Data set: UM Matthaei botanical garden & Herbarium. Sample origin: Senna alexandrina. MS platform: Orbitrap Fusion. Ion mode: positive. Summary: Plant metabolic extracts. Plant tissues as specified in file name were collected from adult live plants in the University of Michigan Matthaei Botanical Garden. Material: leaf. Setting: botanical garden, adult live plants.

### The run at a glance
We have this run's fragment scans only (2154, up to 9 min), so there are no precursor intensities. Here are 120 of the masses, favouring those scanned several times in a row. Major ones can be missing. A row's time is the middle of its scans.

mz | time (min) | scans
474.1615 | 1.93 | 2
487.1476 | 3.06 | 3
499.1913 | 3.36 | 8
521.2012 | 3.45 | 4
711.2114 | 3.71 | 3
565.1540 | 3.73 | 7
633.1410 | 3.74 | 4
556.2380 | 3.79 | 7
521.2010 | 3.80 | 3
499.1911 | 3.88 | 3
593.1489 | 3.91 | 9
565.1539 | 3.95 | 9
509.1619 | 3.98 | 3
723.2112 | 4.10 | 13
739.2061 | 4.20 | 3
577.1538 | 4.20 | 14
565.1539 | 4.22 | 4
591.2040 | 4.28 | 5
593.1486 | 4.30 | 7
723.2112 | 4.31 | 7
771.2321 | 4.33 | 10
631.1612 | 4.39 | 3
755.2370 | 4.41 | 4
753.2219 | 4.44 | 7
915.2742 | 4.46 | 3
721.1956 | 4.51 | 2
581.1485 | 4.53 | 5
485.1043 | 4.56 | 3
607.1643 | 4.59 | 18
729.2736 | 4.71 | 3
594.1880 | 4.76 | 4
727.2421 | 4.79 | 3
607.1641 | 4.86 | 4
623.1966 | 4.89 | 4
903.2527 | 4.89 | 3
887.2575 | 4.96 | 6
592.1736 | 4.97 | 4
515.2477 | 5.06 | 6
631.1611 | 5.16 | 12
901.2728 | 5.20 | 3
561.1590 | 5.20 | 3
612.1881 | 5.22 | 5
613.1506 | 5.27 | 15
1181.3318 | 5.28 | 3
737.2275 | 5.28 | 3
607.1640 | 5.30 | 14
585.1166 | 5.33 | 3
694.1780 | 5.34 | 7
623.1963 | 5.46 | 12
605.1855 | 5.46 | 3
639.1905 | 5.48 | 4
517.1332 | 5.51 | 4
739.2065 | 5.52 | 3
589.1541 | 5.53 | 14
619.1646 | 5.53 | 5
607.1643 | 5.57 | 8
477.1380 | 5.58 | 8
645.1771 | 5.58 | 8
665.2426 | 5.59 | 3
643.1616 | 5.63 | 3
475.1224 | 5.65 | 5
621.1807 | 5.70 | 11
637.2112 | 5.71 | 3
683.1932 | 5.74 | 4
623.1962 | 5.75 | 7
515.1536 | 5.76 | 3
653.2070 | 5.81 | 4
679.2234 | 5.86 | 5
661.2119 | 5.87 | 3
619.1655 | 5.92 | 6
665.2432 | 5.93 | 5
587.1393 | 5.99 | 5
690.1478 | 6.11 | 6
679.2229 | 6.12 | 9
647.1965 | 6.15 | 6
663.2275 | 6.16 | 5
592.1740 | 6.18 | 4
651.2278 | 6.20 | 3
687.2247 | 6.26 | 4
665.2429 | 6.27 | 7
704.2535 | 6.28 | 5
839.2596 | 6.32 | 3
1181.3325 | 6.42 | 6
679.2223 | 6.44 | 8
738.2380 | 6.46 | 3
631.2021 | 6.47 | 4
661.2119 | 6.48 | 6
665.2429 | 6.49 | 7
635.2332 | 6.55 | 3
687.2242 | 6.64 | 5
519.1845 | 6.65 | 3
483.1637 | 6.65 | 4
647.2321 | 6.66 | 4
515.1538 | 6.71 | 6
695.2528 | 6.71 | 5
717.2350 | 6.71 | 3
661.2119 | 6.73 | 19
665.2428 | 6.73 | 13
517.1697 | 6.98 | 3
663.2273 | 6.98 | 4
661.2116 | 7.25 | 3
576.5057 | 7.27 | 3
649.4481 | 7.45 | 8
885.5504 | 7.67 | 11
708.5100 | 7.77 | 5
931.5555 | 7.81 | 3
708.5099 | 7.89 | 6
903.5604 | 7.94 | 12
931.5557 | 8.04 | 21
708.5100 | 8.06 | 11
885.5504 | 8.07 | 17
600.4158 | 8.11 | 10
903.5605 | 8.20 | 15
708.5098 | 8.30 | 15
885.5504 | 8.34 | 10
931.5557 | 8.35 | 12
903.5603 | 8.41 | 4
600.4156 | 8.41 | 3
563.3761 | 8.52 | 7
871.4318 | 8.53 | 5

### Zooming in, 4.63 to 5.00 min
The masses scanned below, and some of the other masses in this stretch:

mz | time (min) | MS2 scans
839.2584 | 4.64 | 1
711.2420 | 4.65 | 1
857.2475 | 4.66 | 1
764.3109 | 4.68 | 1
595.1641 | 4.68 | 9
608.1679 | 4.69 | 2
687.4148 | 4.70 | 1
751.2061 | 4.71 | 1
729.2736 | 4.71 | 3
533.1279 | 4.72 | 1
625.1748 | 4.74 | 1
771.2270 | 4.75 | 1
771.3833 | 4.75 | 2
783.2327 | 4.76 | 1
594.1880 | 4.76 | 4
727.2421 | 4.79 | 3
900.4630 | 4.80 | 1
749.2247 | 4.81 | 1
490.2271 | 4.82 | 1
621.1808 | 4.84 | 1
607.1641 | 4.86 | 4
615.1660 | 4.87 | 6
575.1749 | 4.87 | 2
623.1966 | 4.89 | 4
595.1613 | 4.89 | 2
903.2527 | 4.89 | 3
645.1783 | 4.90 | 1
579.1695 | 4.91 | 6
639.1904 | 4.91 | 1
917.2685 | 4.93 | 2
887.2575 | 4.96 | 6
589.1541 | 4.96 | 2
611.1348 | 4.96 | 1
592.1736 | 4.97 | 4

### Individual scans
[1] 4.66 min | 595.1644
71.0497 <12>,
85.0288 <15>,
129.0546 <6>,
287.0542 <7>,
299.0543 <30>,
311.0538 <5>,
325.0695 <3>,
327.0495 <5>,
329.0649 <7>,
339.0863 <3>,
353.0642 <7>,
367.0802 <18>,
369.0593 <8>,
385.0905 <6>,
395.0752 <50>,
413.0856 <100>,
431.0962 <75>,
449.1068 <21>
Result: Ion formula C27H31O15+; adduct and structure open. (p = 1.00). Class: Flavonoids.
Fragment ions: m/z 71.0497 C4H7O+ | m/z 85.0288 C4H5O2+ | m/z 129.0546 C6H9O3+ | m/z 287.0542 C15H11O6+ | m/z 299.0543 C16H11O6+ | m/z 311.0538 C17H11O6+ | m/z 327.0495 C17H11O7+ | m/z 329.0649 C17H13O7+ | m/z 353.0642 C19H13O7+ | m/z 367.0802 C20H15O7+ | m/z 369.0593 C19H13O8+ | m/z 385.0905 C20H17O8+ | m/z 413.0856 C21H17O9+ | m/z 431.0962 C21H19O10+ | m/z 449.1068 C21H21O11+

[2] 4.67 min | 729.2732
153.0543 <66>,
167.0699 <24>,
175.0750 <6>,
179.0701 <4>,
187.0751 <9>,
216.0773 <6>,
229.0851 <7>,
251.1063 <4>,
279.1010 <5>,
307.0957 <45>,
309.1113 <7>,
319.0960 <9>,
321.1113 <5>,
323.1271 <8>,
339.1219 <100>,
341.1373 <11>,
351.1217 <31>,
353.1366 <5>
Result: Ion formula C37H45O15+; adduct and structure open. (p = 0.92).
Fragment ions: m/z 153.0543 C8H9O3+ | m/z 167.0699 C9H11O3+ | m/z 175.0750 C11H11O2+ | m/z 179.0701 C10H11O3+ | m/z 187.0751 C12H11O2+ | m/z 229.0851 C14H13O3+ | m/z 279.1010 C18H15O3+ | m/z 307.0957 C19H15O4+ | m/z 309.1113 C19H17O4+ | m/z 319.0960 C20H15O4+ | m/z 321.1113 C20H17O4+ | m/z 323.1271 C20H19O4+ | m/z 339.1219 C20H19O5+ | m/z 341.1373 C20H21O5+ | m/z 351.1217 C21H19O5+

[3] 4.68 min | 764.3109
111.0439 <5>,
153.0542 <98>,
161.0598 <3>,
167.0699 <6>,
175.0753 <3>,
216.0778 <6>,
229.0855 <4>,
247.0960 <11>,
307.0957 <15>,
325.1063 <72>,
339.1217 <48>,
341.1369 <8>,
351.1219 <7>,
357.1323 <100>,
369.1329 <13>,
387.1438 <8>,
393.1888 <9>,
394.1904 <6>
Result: C37H50NO16+; most likely C37H46O16 as [M+NH4]+. No structure assigned. (p = 0.98). Class: 2-arylbenzofuran flavonoids.
Structure candidates for C37H46O16 [M+NH4]+, most likely first: COc1cc(C(O)C(CO)Oc2c(OC)cc(C3Oc4c(OC)cc(C=CCO)cc4C3COC3OC(CO)C(O)C(O)C3O)cc2OC)ccc1O 13% | COc1cc(C(O)C(CO)Oc2c(OC)cc(C3Oc4c(OC)cc(C=CCO)cc4C3CO)cc2OC)ccc1OC1OC(CO)C(O)C(O)C1O (in silico) 3% | none of these 84%
Fragment ions: m/z 111.0439 C6H7O2+ | m/z 153.0542 C8H9O3+ | m/z 167.0699 C9H11O3+ | m/z 247.0960 C14H15O4+ | m/z 307.0957 C19H15O4+ | m/z 325.1063 C19H17O5+ | m/z 339.1217 C20H19O5+ | m/z 341.1369 C20H21O5+ | m/z 351.1219 C21H19O5+ | m/z 357.1323 C20H21O6+ | m/z 369.1329 C21H21O6+ | m/z 387.1438 C21H23O7+

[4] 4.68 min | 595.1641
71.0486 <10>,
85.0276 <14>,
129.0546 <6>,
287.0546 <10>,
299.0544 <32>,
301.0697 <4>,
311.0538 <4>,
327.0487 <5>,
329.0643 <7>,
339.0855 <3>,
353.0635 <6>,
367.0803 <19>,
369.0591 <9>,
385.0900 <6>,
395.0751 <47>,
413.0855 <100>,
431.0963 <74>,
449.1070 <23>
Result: Ion formula C27H31O15+; adduct and structure open. (p = 1.00). Class: Flavonoids.
Fragment ions: m/z 71.0486 C4H7O+ | m/z 85.0276 C4H5O2+ | m/z 129.0546 C6H9O3+ | m/z 287.0546 C15H11O6+ | m/z 299.0544 C16H11O6+ | m/z 301.0697 C16H13O6+ | m/z 311.0538 C17H11O6+ | m/z 327.0487 C17H11O7+ | m/z 329.0643 C17H13O7+ | m/z 367.0803 C20H15O7+ | m/z 369.0591 C19H13O8+ | m/z 413.0855 C21H17O9+ | m/z 431.0963 C21H19O10+ | m/z 449.1070 C21H21O11+

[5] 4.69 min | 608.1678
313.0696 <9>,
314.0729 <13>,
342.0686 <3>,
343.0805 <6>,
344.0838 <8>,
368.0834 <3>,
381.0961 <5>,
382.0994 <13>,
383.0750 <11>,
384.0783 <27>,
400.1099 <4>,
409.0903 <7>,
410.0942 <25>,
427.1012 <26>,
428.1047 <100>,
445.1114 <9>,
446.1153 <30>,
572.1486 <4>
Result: Ion formula C28H31O15+; adduct and structure open. The selected precursor is its M+1 isotope peak.

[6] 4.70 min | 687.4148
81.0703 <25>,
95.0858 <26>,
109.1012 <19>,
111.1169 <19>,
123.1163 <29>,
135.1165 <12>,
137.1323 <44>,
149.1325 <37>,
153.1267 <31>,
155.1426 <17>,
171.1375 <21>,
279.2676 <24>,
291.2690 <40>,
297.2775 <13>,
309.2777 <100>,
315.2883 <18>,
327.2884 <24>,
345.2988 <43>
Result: C32H63O15+; most likely C32H62O15 as [M+H]+. No structure assigned. (p = 0.77).
Fragment ions: m/z 81.0703 C6H9+ | m/z 95.0858 C7H11+ | m/z 109.1012 C8H13+ | m/z 111.1169 C8H15+ | m/z 123.1163 C9H15+ | m/z 135.1165 C10H15+ | m/z 137.1323 C10H17+ | m/z 149.1325 C11H17+ | m/z 153.1267 C10H17O+ | m/z 155.1426 C10H19O+ | m/z 171.1375 C10H19O2+ | m/z 279.2676 C19H35O+ | m/z 291.2690 C20H35O+ | m/z 297.2775 C19H37O2+ | m/z 309.2777 C20H37O2+ | m/z 315.2883 C19H39O3+ | m/z 327.2884 C20H39O3+ | m/z 345.2988 C20H41O4+

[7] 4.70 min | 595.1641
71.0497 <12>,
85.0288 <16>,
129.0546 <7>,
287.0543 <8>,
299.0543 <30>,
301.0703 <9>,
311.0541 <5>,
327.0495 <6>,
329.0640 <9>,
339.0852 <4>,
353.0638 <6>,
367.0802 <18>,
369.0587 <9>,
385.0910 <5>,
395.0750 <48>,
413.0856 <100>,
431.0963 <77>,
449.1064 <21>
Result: Ion formula C27H31O15+; adduct and structure open. (p = 1.00). Class: Flavonoids.
Fragment ions: m/z 71.0497 C4H7O+ | m/z 85.0288 C4H5O2+ | m/z 129.0546 C6H9O3+ | m/z 287.0543 C15H11O6+ | m/z 299.0543 C16H11O6+ | m/z 301.0703 C16H13O6+ | m/z 311.0541 C17H11O6+ | m/z 327.0495 C17H11O7+ | m/z 367.0802 C20H15O7+ | m/z 385.0910 C20H17O8+ | m/z 413.0856 C21H17O9+ | m/z 431.0963 C21H19O10+ | m/z 449.1064 C21H21O11+

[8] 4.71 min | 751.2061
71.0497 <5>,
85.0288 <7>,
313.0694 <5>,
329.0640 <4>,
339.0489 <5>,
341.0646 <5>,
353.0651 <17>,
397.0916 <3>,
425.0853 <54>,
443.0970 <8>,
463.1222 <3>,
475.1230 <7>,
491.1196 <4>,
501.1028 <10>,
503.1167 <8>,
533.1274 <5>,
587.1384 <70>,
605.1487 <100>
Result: Tentative composition C32H40NaO19+. (p = 0.63).
Fragment ions: m/z 71.0497 C4H7O+ | m/z 85.0288 C4H5O2+ | m/z 329.0640 C15H14NaO7+ | m/z 587.1384 C26H28NaO14+ | m/z 605.1487 C26H30NaO15+

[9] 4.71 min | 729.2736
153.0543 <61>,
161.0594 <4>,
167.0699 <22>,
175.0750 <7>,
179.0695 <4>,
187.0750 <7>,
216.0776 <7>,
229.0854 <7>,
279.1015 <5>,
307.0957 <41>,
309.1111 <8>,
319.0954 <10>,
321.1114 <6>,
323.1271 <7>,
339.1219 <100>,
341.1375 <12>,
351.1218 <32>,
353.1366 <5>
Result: Comes out with scan 3, and together they fit one molecule, C37H46O16, as [M+NH4]+ there and [M+H-H2O]+ here. The ion is then C37H45O15+.
Fragment ions: m/z 153.0543 C8H9O3+ | m/z 161.0594 C10H9O2+ | m/z 167.0699 C9H11O3+ | m/z 175.0750 C11H11O2+ | m/z 179.0695 C10H11O3+ | m/z 187.0750 C12H11O2+ | m/z 229.0854 C14H13O3+ | m/z 279.1015 C18H15O3+ | m/z 307.0957 C19H15O4+ | m/z 309.1111 C19H17O4+ | m/z 319.0954 C20H15O4+ | m/z 321.1114 C20H17O4+ | m/z 323.1271 C20H19O4+ | m/z 339.1219 C20H19O5+ | m/z 341.1375 C20H21O5+ | m/z 351.1218 C21H19O5+

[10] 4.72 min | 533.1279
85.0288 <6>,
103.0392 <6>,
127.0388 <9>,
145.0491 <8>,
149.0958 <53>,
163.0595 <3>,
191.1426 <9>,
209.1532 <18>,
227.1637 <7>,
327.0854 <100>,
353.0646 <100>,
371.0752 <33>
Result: Ion formula C25H25O13+; adduct and structure open. (p = 1.00).
Fragment ions: m/z 85.0288 C4H5O2+ | m/z 103.0392 C4H7O3+ | m/z 127.0388 C6H7O3+ | m/z 145.0491 C6H9O4+ | m/z 149.0958 C10H13O+ | m/z 191.1426 C13H19O+ | m/z 327.0854 C18H15O6+ | m/z 353.0646 C19H13O7+ | m/z 371.0752 C19H15O8+

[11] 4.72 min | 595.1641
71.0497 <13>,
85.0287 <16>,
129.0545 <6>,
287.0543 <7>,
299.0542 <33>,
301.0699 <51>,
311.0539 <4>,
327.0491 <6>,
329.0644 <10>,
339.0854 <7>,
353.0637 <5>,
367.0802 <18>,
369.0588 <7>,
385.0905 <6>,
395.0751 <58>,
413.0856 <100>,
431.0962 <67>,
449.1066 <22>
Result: Ion formula C27H31O15+; adduct and structure open. (p = 1.00). Class: Flavonoids.
Fragment ions: m/z 71.0497 C4H7O+ | m/z 85.0287 C4H5O2+ | m/z 129.0545 C6H9O3+ | m/z 287.0543 C15H11O6+ | m/z 299.0542 C16H11O6+ | m/z 301.0699 C16H13O6+ | m/z 327.0491 C17H11O7+ | m/z 329.0644 C17H13O7+ | m/z 339.0854 C19H15O6+ | m/z 367.0802 C20H15O7+ | m/z 385.0905 C20H17O8+ | m/z 413.0856 C21H17O9+ | m/z 431.0962 C21H19O10+ | m/z 449.1066 C21H21O11+

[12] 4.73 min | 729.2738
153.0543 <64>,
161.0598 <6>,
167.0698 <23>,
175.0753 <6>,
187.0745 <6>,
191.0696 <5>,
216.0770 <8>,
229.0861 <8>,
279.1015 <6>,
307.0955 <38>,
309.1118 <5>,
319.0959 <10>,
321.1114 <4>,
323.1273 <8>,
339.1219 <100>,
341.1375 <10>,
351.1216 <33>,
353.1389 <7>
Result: Appears at about the same time as scan 3, and the two masses fit one molecule, C37H46O16, as [M+NH4]+ there and [M+H-H2O]+ here. That would make the ion C37H45O15+.
Fragment ions: m/z 153.0543 C8H9O3+ | m/z 161.0598 C10H9O2+ | m/z 167.0698 C9H11O3+ | m/z 175.0753 C11H11O2+ | m/z 191.0696 C11H11O3+ | m/z 229.0861 C14H13O3+ | m/z 279.1015 C18H15O3+ | m/z 307.0955 C19H15O4+ | m/z 309.1118 C19H17O4+ | m/z 319.0959 C20H15O4+ | m/z 321.1114 C20H17O4+ | m/z 323.1273 C20H19O4+ | m/z 339.1219 C20H19O5+ | m/z 341.1375 C20H21O5+ | m/z 351.1216 C21H19O5+ | m/z 353.1389 C21H21O5+

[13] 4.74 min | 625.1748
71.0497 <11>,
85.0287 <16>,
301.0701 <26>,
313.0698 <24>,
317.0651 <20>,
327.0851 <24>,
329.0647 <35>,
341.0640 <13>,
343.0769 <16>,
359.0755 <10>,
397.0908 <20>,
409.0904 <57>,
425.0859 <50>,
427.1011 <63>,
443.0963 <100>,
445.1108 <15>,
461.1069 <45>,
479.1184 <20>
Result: Ion formula C28H33O16+; adduct and structure open. (p = 1.00). Class: Flavonoids.
Fragment ions: m/z 71.0497 C4H7O+ | m/z 85.0287 C4H5O2+ | m/z 301.0701 C16H13O6+ | m/z 317.0651 C16H13O7+ | m/z 327.0851 C18H15O6+ | m/z 329.0647 C17H13O7+ | m/z 359.0755 C18H15O8+ | m/z 397.0908 C21H17O8+ | m/z 427.1011 C22H19O9+ | m/z 443.0963 C22H19O10+ | m/z 461.1069 C22H21O11+ | m/z 479.1184 C22H23O12+

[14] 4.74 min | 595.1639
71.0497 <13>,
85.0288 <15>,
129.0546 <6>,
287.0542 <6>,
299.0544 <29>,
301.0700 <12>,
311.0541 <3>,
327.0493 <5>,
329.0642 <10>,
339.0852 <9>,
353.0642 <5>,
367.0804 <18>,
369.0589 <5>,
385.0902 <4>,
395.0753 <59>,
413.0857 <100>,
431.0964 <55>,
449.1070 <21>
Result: Ion formula C27H31O15+; adduct and structure open. (p = 1.00). Class: Flavonoids.
Fragment ions: m/z 71.0497 C4H7O+ | m/z 85.0288 C4H5O2+ | m/z 129.0546 C6H9O3+ | m/z 287.0542 C15H11O6+ | m/z 299.0544 C16H11O6+ | m/z 301.0700 C16H13O6+ | m/z 327.0493 C17H11O7+ | m/z 329.0642 C17H13O7+ | m/z 339.0852 C19H15O6+ | m/z 353.0642 C19H13O7+ | m/z 367.0804 C20H15O7+ | m/z 369.0589 C19H13O8+ | m/z 385.0902 C20H17O8+ | m/z 413.0857 C21H17O9+ | m/z 431.0964 C21H19O10+ | m/z 449.1070 C21H21O11+

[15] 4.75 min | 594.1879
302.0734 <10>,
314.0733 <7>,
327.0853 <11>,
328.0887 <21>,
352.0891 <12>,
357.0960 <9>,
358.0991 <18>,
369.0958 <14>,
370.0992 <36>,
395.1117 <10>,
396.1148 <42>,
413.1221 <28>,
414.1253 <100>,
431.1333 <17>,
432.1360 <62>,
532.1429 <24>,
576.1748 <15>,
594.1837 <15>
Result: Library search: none. Ranked ion formulas (unconfirmed): C33H28N3O8+, score 0.13. Precursor loses C6H10O5 to 432.1360, C6H12O6 to 414.1253.

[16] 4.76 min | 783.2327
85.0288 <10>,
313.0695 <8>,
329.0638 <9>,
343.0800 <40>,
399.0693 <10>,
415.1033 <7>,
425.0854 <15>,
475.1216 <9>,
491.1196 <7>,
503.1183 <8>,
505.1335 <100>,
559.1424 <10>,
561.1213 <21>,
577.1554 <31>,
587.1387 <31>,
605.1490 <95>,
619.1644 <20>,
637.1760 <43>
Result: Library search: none. Formula: undetermined. Precursor loses C6H10O4 to 637.1760. By mass alone: 85.0288 C4H5O2+.

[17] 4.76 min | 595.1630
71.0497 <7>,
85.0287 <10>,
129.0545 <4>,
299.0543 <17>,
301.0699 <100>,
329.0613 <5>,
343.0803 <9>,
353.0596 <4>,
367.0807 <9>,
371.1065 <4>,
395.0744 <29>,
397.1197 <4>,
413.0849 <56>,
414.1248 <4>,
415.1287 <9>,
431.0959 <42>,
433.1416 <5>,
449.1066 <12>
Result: Ion formula C27H31O15+; adduct and structure open. (p = 1.00). Class: Flavonoids.
Fragment ions: m/z 71.0497 C4H7O+ | m/z 85.0287 C4H5O2+ | m/z 129.0545 C6H9O3+ | m/z 299.0543 C16H11O6+ | m/z 301.0699 C16H13O6+ | m/z 343.0803 C18H15O7+ | m/z 367.0807 C20H15O7+ | m/z 431.0959 C21H19O10+ | m/z 449.1066 C21H21O11+

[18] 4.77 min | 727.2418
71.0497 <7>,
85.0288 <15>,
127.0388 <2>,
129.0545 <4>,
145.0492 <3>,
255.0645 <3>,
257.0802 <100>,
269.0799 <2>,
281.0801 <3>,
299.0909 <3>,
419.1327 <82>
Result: C33H43O18+; most likely C33H42O18 as [M+H]+. No structure assigned. (p = 0.99).
Fragment ions: m/z 71.0497 C4H7O+ | m/z 85.0288 C4H5O2+ | m/z 129.0545 C6H9O3+ | m/z 257.0802 C15H13O4+ | m/z 419.1327 C21H23O9+

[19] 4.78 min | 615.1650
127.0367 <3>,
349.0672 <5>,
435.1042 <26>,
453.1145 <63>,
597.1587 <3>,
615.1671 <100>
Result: C28H32NaO14+; most likely C28H32O14 as [M+Na]+. No structure assigned. (p = 1.00). Class: Flavonoids.
Fragment ions: m/z 127.0367 C4H8NaO3+ | m/z 349.0672 C18H14NaO6+ | m/z 435.1042 C22H20NaO8+ | m/z 453.1145 C22H22NaO9+ | m/z 597.1587 C28H30NaO13+ (H2O lost) | m/z 615.1671 C28H32NaO14+ precursor

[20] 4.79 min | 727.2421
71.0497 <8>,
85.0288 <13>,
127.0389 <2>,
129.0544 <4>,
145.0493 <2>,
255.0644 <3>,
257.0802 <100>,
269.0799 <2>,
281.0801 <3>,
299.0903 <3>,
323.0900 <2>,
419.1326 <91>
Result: C33H43O18+; most likely C33H42O18 as [M+H]+. No structure assigned. (p = 0.99).
Fragment ions: m/z 71.0497 C4H7O+ | m/z 85.0288 C4H5O2+ | m/z 129.0544 C6H9O3+ | m/z 257.0802 C15H13O4+ | m/z 419.1326 C21H23O9+

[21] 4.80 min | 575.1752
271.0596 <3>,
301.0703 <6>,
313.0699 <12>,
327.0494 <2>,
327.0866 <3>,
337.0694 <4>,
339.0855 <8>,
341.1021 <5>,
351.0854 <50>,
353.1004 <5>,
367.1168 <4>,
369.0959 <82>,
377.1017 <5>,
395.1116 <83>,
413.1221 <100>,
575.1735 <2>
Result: Ion formula C28H31O13+; adduct and structure open. (p = 0.96).
Fragment ions: m/z 301.0703 C16H13O6+ | m/z 337.0694 C19H13O6+ | m/z 339.0855 C19H15O6+ | m/z 341.1021 C19H17O6+ | m/z 351.0854 C20H15O6+ | m/z 367.1168 C21H19O6+ | m/z 369.0959 C20H17O7+ | m/z 377.1017 C22H17O6+ | m/z 395.1116 C22H19O7+ | m/z 413.1221 C22H21O8+ | m/z 575.1735 C28H31O13+ precursor

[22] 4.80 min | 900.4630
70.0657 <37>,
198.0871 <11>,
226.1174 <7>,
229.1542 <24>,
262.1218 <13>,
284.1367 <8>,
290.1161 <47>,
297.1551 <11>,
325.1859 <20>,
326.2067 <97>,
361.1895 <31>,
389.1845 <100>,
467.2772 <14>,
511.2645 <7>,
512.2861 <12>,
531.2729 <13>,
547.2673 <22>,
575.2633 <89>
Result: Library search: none. Formula: undetermined. By mass alone: 70.0657 C4H8N+.

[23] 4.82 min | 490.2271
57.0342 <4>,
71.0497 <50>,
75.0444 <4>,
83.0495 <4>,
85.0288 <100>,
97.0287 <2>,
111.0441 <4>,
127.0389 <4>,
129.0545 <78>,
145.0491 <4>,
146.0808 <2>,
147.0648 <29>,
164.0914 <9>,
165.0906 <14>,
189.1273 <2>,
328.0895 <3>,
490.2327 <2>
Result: [M+NH4]+ of C22H32O11; a weak lead is Eugenol rutinoside, C=CCc1ccc(OC2OC(COC3OC(C)C(O)C(O)C3O)C(O)C(O)C2O)c(OC)c1 or something close to it. (p = 0.52).
Structure candidates for C22H32O11 [M+NH4]+, most likely first: Eugenol rutinoside, C=CCc1ccc(OC2OC(COC3OC(C)C(O)C(O)C3O)C(O)C(O)C2O)c(OC)c1 35% | none of these 65%
Fragment ions: m/z 71.0497 C4H7O+ | m/z 83.0495 C5H7O+ | m/z 85.0288 C4H5O2+ | m/z 111.0441 C6H7O2+ | m/z 127.0389 C6H7O3+ | m/z 129.0545 C6H9O3+ | m/z 147.0648 C6H11O4+ | m/z 164.0914 C6H14NO4+ | m/z 165.0906 C10H13O2+ | m/z 490.2327 C22H36NO11+ precursor

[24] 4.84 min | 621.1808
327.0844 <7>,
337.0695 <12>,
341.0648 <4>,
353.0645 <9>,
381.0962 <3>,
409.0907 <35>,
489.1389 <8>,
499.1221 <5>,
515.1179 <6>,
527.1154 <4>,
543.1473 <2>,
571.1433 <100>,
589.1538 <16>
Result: Tentative composition C29H33O15+. (p = 0.64).
Structure candidates for C29H32O15 [M+H]+, most likely first: CC(=O)OC1C(O)C(C)OC(OC2C(O)C(CO)OC(c3c(O)cc(O)c4c(=O)cc(-c5ccc(O)cc5)oc34)C2O)C1O 7% | CC(=O)OC1C(CO)OC(c2c(O)cc(O)c3c(=O)cc(-c4ccc(OC5OC(C)C(O)C(O)C5O)cc4)oc23)C(O)C1O 4% | COc1cc2oc(-c3ccc(O)cc3)cc(=O)c2c(O)c1C1OC(CO)C(O)C(O)C1OC1OCC(OC(C)=O)C(O)C1O 3% | Vitexin 2''-O-rhamnoside-4'''-acetate, CC(=O)OC1C(C)OC(OC2C(c3c(O)cc(O)c4c(=O)cc(-c5ccc(O)cc5)oc34)OC(CO)C(O)C2O)C(O)C1O 3% | none of these 83%
Fragment ions: m/z 337.0695 C19H13O6+ | m/z 341.0648 C18H13O7+ | m/z 353.0645 C19H13O7+ | m/z 409.0907 C22H17O8+ | m/z 489.1389 C24H25O11+ | m/z 499.1221 C25H23O11+ | m/z 515.1179 C25H23O12+ | m/z 571.1433 C28H27O13+ | m/z 589.1538 C28H29O14+ (CH4O lost)

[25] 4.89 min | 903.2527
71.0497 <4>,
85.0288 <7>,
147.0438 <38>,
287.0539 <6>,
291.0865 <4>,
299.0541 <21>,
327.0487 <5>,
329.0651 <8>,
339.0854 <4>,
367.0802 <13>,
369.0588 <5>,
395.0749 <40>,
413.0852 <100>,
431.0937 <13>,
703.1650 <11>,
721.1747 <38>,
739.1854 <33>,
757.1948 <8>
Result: C42H47O22+; most likely C42H46O22 as [M+H]+. No structure assigned. (p = 0.98). Class: Flavonoids.
Fragment ions: m/z 71.0497 C4H7O+ | m/z 85.0288 C4H5O2+ | m/z 147.0438 C9H7O2+ | m/z 287.0539 C15H11O6+ | m/z 291.0865 C15H15O6+ | m/z 299.0541 C16H11O6+ | m/z 327.0487 C17H11O7+ | m/z 329.0651 C17H13O7+ | m/z 339.0854 C19H15O6+ | m/z 367.0802 C20H15O7+ | m/z 395.0749 C21H15O8+ | m/z 413.0852 C21H17O9+ | m/z 431.0937 C28H15O5+ | m/z 721.1747 C36H33O16+ | m/z 739.1854 C36H35O17+ | m/z 757.1948 C36H37O18+

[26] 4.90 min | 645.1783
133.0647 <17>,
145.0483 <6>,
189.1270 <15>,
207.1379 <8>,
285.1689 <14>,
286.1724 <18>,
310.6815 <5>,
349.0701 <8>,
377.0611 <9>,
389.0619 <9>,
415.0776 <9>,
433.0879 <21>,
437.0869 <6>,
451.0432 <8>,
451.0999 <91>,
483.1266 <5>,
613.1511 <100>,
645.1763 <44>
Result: Tentative composition C29H34NaO15+. (p = 0.81).
Fragment ions: m/z 133.0647 C9H9O+ | m/z 145.0483 C4H10NaO4+ | m/z 189.1270 C13H17O+ | m/z 207.1379 C13H19O2+ | m/z 286.1724 C22H22+• | m/z 389.0619 C20H14NaO7+ | m/z 433.0879 C22H18NaO8+ | m/z 437.0869 C21H18NaO9+ | m/z 451.0999 C22H20NaO9+ | m/z 483.1266 C23H24NaO10+ | m/z 613.1511 C28H30NaO14+ (CH4O lost) | m/z 645.1763 C29H34NaO15+ precursor

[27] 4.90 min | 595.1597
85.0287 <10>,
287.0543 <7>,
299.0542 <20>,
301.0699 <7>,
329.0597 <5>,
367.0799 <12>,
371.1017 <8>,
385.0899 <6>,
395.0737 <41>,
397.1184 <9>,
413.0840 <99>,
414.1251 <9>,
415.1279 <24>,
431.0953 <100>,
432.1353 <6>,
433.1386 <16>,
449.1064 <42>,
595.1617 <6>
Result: C25H32NaO15+; most likely C25H32O15 as [M+Na]+. No structure assigned. A better scan would help confirm this. (p = 0.82).
Fragment ions: m/z 85.0287 C4H5O2+ | m/z 367.0799 C18H16NaO7+ | m/z 385.0899 C18H18NaO8+ | m/z 397.1184 C11H25O15+ | m/z 413.0840 C19H18NaO9+ | m/z 431.0953 C19H20NaO10+ | m/z 449.1064 C19H22NaO11+ | m/z 595.1617 C25H32NaO15+ precursor

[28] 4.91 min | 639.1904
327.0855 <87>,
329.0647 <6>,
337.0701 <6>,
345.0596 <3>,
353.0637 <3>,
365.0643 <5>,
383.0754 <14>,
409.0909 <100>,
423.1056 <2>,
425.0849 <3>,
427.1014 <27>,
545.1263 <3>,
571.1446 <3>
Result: Tentative composition C29H35O16+. (p = 0.63).
Fragment ions: m/z 327.0855 C18H15O6+ | m/z 329.0647 C17H13O7+ | m/z 337.0701 C19H13O6+ | m/z 383.0754 C20H15O8+ | m/z 427.1014 C22H19O9+

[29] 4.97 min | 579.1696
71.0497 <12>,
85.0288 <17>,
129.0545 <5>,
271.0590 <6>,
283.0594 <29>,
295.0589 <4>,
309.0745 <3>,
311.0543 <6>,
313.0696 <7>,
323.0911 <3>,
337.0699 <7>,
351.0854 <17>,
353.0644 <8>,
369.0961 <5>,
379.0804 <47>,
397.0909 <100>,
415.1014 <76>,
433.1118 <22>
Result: [M+H]+ of C27H30O14; a weak lead is isovitexin 2''-O-rhamnoside, CC1OC(OC2C(c3c(O)cc4oc(-c5ccc(O)cc5)cc(=O)c4c3O)OC(CO)C(O)C2O)C(O)C(O)C1O or something close to it. (p = 0.68).
Fragment ions: m/z 71.0497 C4H7O+ | m/z 85.0288 C4H5O2+ | m/z 129.0545 C6H9O3+ | m/z 271.0590 C15H11O5+ | m/z 283.0594 C16H11O5+ | m/z 311.0543 C17H11O6+ | m/z 337.0699 C19H13O6+ | m/z 351.0854 C20H15O6+ | m/z 353.0644 C19H13O7+ | m/z 369.0961 C20H17O7+ | m/z 397.0909 C21H17O8+ | m/z 415.1014 C21H19O9+ | m/z 433.1118 C21H21O10+

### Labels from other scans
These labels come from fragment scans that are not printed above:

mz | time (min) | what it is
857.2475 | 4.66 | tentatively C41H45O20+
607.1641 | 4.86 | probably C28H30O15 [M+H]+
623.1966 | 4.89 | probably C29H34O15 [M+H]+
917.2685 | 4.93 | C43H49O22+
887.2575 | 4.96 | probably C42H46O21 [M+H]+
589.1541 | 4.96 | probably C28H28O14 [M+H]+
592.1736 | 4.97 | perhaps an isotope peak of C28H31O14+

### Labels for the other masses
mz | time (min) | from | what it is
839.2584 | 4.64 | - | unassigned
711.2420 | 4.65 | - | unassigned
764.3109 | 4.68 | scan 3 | probably C37H46O16 [M+NH4]+
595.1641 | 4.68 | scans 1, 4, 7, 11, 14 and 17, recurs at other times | C27H31O15+ (perhaps background, or a peak's tail)
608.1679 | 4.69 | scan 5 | perhaps an isotope peak of C28H31O15+
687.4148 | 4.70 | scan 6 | probably C32H62O15 [M+H]+
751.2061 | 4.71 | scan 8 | tentatively C32H40NaO19+
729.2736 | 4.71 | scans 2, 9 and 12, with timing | probably [M+H-H2O]+ of the molecule that gives 764.3109 (C37H46O16)
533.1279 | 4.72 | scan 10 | C25H25O13+
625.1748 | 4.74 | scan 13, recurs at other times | C28H33O16+ (perhaps background, or a peak's tail)
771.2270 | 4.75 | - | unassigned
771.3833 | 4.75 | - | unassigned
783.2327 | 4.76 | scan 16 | unassigned
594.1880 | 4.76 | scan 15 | unassigned
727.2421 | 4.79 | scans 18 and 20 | probably C33H42O18 [M+H]+
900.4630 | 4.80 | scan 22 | unassigned
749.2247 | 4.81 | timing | probably [M+Na]+ of the molecule that gives 727.2421 (C33H42O18)
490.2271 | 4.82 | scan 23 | tentatively Eugenol rutinoside or an isomer, C22H32O11 [M+NH4]+
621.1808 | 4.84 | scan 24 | tentatively C29H33O15+
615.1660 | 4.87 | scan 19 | probably C28H32O14 [M+Na]+
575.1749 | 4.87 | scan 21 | C28H31O13+
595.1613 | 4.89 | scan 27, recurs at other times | probably C25H32O15 [M+Na]+ (perhaps background, or a peak's tail)
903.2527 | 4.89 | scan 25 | probably C42H46O22 [M+H]+
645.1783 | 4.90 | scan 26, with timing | probably [M+Na]+ of the molecule that gives 623.1966 (C29H34O15)
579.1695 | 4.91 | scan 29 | tentatively isovitexin 2''-O-rhamnoside or an isomer, C27H30O14 [M+H]+
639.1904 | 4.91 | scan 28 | tentatively C29H35O16+
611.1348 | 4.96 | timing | probably [M+Na]+ of the molecule that gives 589.1541 (C28H28O14)

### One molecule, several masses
- At 4.68 min, 2 masses probably come from one molecule, C37H46O16: 764.3109 [M+NH4]+ and 729.2736 [M+H-H2O]+.
- At 4.79 min, 2 masses probably come from one molecule, C33H42O18: 727.2421 [M+H]+ and 749.2247 [M+Na]+.
- At 4.89 min, 2 masses probably come from one molecule, C29H34O15: 623.1966 [M+H]+ and 645.1783 [M+Na]+.
- At 4.96 min, 2 masses probably come from one molecule, C28H28O14: 589.1541 [M+H]+ and 611.1348 [M+Na]+.